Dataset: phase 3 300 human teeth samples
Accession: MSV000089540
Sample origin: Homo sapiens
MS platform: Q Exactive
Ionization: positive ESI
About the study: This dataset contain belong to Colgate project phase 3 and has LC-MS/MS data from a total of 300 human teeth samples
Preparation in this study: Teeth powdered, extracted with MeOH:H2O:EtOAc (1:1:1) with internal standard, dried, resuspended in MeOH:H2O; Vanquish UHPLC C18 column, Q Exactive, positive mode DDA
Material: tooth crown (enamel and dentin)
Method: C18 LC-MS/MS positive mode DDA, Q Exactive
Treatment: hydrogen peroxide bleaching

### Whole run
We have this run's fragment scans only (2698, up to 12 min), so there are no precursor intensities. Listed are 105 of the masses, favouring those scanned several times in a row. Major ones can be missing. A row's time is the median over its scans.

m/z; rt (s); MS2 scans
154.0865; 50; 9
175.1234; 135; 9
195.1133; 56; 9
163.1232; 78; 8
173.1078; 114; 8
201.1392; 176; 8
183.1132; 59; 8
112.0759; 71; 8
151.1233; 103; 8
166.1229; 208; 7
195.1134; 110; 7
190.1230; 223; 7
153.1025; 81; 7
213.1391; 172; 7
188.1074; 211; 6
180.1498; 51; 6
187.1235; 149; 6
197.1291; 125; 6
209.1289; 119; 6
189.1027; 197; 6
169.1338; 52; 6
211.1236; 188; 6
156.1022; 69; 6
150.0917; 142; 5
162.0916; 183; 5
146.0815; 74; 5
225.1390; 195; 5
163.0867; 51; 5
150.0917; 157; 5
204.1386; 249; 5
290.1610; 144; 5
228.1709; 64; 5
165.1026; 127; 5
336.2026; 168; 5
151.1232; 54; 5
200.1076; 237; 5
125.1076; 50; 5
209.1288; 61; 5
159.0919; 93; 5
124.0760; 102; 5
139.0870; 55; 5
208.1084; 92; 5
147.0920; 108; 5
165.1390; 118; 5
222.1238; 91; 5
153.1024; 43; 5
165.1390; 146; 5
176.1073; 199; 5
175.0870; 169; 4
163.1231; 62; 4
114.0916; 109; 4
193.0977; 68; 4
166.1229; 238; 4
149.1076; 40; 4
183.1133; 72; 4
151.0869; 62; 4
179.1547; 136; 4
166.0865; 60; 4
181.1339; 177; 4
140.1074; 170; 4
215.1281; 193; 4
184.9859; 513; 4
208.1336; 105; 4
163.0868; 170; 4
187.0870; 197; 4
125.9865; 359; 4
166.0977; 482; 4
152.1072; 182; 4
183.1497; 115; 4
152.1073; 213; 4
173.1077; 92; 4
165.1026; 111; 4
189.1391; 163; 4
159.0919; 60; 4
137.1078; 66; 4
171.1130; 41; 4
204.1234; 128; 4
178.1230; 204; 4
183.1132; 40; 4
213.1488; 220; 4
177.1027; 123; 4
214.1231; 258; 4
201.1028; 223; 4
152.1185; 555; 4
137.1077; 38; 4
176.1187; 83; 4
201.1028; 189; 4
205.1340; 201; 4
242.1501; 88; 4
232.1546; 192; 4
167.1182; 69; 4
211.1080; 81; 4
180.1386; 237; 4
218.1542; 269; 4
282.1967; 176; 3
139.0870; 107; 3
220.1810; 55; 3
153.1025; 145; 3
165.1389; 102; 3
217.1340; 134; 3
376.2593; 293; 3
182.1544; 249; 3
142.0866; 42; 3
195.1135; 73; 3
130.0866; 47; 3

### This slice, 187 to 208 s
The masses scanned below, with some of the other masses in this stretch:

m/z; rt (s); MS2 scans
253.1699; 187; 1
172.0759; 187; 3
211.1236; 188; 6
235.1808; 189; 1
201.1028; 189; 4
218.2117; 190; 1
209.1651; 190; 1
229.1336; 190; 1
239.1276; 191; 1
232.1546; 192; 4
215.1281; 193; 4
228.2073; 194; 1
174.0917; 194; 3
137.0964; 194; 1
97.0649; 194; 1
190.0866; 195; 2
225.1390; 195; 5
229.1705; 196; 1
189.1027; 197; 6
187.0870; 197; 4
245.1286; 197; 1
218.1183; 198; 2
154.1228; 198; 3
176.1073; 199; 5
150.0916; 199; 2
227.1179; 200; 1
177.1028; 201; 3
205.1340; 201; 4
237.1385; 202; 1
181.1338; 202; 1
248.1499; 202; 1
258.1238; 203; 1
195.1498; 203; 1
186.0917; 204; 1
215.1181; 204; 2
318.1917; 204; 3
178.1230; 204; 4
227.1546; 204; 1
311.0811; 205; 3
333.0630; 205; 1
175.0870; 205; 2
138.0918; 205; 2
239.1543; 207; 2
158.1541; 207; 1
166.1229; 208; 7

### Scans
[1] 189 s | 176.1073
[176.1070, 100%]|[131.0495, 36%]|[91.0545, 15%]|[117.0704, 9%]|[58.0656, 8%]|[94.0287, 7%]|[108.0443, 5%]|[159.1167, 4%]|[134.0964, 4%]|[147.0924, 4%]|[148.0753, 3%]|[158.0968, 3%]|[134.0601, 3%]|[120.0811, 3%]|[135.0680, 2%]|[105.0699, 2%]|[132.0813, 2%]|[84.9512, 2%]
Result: Composition C11H14NO+; not identified further. (p = 0.99)

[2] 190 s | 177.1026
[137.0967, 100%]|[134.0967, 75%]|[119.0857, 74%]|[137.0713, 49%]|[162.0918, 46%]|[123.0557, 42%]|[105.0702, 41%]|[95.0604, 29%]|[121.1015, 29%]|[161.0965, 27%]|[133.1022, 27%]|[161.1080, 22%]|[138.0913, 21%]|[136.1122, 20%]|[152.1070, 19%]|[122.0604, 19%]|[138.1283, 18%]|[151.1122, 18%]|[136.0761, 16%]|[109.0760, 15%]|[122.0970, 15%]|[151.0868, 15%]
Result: Mass differences fit HNCO to 134.0967. Assigned product ions: 137.0967 C9H13O+, 137.0713 C7H9N2O+, 134.0967 C9H12N+, 119.0857 C9H11+. Tentative composition C10H13N2O+. (p = 0.75)

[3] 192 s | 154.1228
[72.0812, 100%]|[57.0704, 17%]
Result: Assigned ions: 72.0812 C4H10N+, 57.0704 C4H9+. Composition C9H16NO+; not identified further. (p = 0.99)

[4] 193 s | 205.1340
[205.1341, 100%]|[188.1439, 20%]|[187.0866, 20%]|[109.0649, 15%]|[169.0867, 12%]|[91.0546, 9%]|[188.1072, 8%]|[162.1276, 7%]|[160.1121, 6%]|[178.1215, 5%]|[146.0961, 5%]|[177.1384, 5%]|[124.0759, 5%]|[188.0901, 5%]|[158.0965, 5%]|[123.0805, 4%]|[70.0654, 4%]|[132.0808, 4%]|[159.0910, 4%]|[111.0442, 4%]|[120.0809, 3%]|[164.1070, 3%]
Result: Mass differences fit NH3 to 188.1072, CO to 177.1384, HNCO to 162.1276, CH3NO to 160.1121. Assigned ions: 188.1072 C12H14NO+, 162.1276 C11H16N+, 160.1121 C11H14N+, 146.0961 C10H12N+, 109.0649 C7H9O+, 91.0546 C7H7+. Composition C12H17N2O+; not identified further. (p = 0.93)

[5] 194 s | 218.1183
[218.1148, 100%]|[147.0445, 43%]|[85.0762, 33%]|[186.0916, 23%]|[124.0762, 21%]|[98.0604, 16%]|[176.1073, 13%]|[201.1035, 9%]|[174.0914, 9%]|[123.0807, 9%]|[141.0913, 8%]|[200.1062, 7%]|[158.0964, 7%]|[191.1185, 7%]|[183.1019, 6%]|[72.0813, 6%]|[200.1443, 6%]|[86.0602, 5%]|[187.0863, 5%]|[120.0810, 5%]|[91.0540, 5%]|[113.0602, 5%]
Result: Mass differences fit CH4O to 186.0916, C2H2O to 176.1073, C2H4O2 to 158.0964. By mass alone: 158.0964 C11H12N+, 124.0762 C7H10NO+, 123.0807 C8H11O+, 98.0604 C5H8NO+, 85.0762 C4H9N2+. Formula: undetermined. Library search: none.

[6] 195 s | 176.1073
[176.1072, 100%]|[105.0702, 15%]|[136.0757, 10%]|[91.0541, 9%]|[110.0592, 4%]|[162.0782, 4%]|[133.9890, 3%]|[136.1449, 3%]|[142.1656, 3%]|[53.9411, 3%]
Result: Ion C11H14NO+, likely [M+H]+ of C11H13NO; structure open. (p = 0.91)

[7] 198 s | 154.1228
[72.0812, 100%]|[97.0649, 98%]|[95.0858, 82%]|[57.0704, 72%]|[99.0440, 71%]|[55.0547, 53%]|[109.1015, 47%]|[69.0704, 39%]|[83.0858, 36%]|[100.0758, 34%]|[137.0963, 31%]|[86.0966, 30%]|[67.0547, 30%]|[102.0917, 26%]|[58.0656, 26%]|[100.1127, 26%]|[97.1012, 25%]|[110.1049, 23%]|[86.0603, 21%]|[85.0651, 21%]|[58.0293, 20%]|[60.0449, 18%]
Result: Composition C9H16NO+; not identified further. (p = 0.99)

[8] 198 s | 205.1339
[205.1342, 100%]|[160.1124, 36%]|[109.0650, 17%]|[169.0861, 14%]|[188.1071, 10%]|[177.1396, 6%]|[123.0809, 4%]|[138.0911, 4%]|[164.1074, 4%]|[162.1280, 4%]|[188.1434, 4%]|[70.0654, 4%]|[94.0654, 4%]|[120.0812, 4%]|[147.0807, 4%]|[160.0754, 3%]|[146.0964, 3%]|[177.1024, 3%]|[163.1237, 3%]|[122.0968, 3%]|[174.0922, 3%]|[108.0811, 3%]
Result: Peaks explained: 188.1071 C12H14NO+, 160.1124 C11H14N+, 109.0650 C7H9O+. Composition C12H17N2O+; not identified further. (p = 0.97)

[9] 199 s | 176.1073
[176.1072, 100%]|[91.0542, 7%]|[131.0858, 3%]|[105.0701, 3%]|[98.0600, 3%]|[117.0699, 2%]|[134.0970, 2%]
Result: Composition C11H14NO+; not identified further. (p = 1.00)

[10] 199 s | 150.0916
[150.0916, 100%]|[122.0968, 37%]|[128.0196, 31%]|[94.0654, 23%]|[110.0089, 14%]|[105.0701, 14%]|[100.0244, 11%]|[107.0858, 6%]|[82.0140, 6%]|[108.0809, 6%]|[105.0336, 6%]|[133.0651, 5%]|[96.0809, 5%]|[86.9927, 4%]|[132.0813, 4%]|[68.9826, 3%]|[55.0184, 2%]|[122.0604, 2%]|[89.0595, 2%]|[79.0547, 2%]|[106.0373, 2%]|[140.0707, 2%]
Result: Composition C9H12NO+; not identified further. (p = 0.96)

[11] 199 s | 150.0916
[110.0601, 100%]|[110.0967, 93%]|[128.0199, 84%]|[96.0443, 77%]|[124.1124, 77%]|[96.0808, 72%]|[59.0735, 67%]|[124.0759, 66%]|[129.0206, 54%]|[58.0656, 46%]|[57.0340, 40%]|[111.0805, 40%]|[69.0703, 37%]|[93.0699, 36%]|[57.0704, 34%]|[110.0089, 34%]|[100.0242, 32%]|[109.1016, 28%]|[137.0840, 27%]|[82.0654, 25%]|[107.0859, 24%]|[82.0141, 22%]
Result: Composition C9H12NO+; not identified further. (p = 0.93)

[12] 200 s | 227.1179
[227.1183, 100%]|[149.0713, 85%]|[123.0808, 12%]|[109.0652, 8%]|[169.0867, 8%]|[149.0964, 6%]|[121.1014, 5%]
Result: Composition C14H15N2O+; not identified further. (p = 0.92)

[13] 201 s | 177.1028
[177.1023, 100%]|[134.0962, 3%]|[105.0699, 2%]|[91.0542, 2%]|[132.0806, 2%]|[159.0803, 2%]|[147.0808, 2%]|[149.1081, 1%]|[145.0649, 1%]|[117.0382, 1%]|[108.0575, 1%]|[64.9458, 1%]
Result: Mass differences fit CO to 149.1081, HNCO to 134.0962, CH3NO to 132.0806. Ion C10H13N2O+, likely [M+H]+ of C10H12N2O; structure open. (p = 0.79)

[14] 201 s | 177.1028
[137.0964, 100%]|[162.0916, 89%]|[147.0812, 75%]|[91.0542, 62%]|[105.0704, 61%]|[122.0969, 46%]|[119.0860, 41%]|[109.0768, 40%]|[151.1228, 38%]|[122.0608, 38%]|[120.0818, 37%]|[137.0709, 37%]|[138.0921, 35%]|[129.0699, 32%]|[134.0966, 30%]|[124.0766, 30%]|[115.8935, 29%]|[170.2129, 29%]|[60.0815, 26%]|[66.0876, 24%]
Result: Mass differences fit HNCO to 134.0966. Ion C10H13N2O+, likely [M+H]+ of C10H12N2O; structure open. (p = 0.71).
Possible structures for C10H12N2O [M+H]+ (probability): 4-Methylaminorex, CC1N=C(N)OC1c1ccccc1, p=11% | something else, p=89%

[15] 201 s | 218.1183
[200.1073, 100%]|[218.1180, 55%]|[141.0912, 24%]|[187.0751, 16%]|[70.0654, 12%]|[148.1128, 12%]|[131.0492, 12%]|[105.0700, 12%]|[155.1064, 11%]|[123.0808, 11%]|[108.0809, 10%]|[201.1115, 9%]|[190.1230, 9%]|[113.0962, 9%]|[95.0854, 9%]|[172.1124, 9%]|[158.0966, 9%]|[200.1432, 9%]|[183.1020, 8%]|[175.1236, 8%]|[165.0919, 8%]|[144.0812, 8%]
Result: Composition C13H16NO2+; not identified further. (p = 1.00)

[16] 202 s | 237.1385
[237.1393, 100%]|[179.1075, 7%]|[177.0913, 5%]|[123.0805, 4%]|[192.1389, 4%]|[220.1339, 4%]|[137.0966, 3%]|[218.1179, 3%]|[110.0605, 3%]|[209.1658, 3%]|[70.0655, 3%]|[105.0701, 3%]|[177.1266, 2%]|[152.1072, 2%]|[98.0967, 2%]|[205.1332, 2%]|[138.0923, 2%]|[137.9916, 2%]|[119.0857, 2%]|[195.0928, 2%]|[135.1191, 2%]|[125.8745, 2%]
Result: Mass differences fit C3H6 to 195.0928. By mass alone: 105.0701 C8H9+, 98.0967 C6H12N+, 70.0655 C4H8N+. Often a marker: 70.0655 (proline immonium); isomers are possible. Formula: undetermined. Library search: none.

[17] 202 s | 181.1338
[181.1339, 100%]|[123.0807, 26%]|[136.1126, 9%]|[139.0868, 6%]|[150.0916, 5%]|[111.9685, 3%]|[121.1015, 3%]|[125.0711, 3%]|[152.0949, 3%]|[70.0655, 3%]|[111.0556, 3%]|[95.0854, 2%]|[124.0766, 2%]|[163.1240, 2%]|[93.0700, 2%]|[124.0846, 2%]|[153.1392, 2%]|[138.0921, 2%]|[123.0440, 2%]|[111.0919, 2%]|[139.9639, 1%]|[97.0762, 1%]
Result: Assigned product ions: 150.0916 C9H12NO+, 139.0868 C7H11N2O+, 136.1126 C9H14N+, 123.0807 C8H11O+. Composition C10H17N2O+; not identified further. (p = 1.00)

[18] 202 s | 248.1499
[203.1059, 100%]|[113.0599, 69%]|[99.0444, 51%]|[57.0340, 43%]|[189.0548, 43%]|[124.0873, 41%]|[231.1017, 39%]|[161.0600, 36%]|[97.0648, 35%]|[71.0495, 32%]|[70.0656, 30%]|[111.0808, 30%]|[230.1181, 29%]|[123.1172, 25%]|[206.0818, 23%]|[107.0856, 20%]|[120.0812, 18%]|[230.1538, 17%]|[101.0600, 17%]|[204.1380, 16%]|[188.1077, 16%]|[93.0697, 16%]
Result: Assigned product ions: 113.0599 C6H9O2+, 99.0444 C5H7O2+. Tentative composition C11H22NO5+. (p = 0.52)

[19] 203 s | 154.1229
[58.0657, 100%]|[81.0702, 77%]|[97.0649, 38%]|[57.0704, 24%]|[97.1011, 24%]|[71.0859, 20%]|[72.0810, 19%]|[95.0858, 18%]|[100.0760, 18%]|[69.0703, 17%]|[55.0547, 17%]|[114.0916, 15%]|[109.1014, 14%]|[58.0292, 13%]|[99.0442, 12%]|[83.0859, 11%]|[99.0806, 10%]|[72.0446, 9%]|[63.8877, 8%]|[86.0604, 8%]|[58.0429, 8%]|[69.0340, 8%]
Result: Mass differences fit CH3NO to 109.1014. Ion C9H16NO+, likely [M+H]+ of C9H15NO; structure open. (p = 0.77)

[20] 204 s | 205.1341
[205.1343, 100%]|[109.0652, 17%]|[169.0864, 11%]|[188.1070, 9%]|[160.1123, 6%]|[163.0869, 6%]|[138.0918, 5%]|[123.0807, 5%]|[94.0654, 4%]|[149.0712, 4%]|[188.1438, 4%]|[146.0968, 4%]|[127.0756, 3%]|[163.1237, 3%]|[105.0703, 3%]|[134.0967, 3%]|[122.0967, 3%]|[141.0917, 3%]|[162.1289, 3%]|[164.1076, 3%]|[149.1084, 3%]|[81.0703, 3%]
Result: Composition C12H17N2O+; not identified further. (p = 0.97)

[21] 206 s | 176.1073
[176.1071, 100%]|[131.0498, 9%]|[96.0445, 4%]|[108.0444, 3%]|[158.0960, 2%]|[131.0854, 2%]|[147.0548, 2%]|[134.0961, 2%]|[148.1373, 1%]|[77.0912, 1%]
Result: Mass differences fit H2O to 158.0960, CH3NO to 131.0854, C2H7N to 131.0498, C5H8 to 108.0444. Ion C11H14NO+, likely [M+H]+ of C11H13NO; structure open. (p = 0.80)

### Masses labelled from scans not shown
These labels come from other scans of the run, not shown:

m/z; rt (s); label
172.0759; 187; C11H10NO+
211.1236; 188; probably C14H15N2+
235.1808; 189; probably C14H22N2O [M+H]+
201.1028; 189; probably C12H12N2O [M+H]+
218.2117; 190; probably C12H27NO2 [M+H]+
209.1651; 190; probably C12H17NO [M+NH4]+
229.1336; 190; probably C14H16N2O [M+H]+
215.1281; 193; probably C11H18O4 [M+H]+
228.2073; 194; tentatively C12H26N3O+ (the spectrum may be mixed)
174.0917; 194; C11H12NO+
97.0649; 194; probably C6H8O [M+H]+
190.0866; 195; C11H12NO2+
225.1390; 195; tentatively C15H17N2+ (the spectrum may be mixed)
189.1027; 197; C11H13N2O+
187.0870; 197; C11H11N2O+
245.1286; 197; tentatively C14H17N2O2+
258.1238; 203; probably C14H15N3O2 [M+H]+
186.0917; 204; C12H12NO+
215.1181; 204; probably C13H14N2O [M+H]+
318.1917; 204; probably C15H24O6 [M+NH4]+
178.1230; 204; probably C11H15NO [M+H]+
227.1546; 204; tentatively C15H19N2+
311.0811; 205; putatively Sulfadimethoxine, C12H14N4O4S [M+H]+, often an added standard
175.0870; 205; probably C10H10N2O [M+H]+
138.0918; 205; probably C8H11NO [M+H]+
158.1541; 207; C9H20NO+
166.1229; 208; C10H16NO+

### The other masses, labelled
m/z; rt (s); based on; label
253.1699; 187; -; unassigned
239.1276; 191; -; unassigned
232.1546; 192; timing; probably [M+NH4]+ of the molecule that gives 215.1281 (C11H18O4)
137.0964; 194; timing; probably [M+H-NH3]+ of the molecule that gives 154.1228 (C9H15NO)
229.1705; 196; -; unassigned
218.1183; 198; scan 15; C13H16NO2+
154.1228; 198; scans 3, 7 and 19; probably C9H15NO [M+H]+
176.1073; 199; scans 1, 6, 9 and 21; probably C11H13NO [M+H]+
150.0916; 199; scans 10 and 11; C9H12NO+
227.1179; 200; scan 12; C14H15N2O+
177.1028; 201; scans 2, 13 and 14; probably C10H12N2O [M+H]+
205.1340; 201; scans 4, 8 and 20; C12H17N2O+
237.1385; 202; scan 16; unassigned
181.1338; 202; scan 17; C10H17N2O+
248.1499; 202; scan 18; tentatively C11H22NO5+
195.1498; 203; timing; probably [M+NH4]+ of the molecule that gives 178.1230 (C11H15NO)
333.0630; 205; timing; probably [M+Na]+ of the molecule that gives 311.0811 (putatively Sulfadimethoxine), often an added standard
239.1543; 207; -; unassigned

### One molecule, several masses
- At 193 s, 2 masses probably come from one molecule, C11H18O4: 215.1281 [M+H]+ and 232.1546 [M+NH4]+.
- At 198 s, 2 masses probably come from one molecule, C9H15NO: 154.1228 [M+H]+ and 137.0964 [M+H-NH3]+.
- At 204 s, 2 masses probably come from one molecule, C11H15NO: 178.1230 [M+H]+ and 195.1498 [M+NH4]+.
- At 205 s, 2 masses probably come from one molecule, putatively Sulfadimethoxine (C12H14N4O4S), often an added standard: 311.0811 [M+H]+ and 333.0630 [M+Na]+.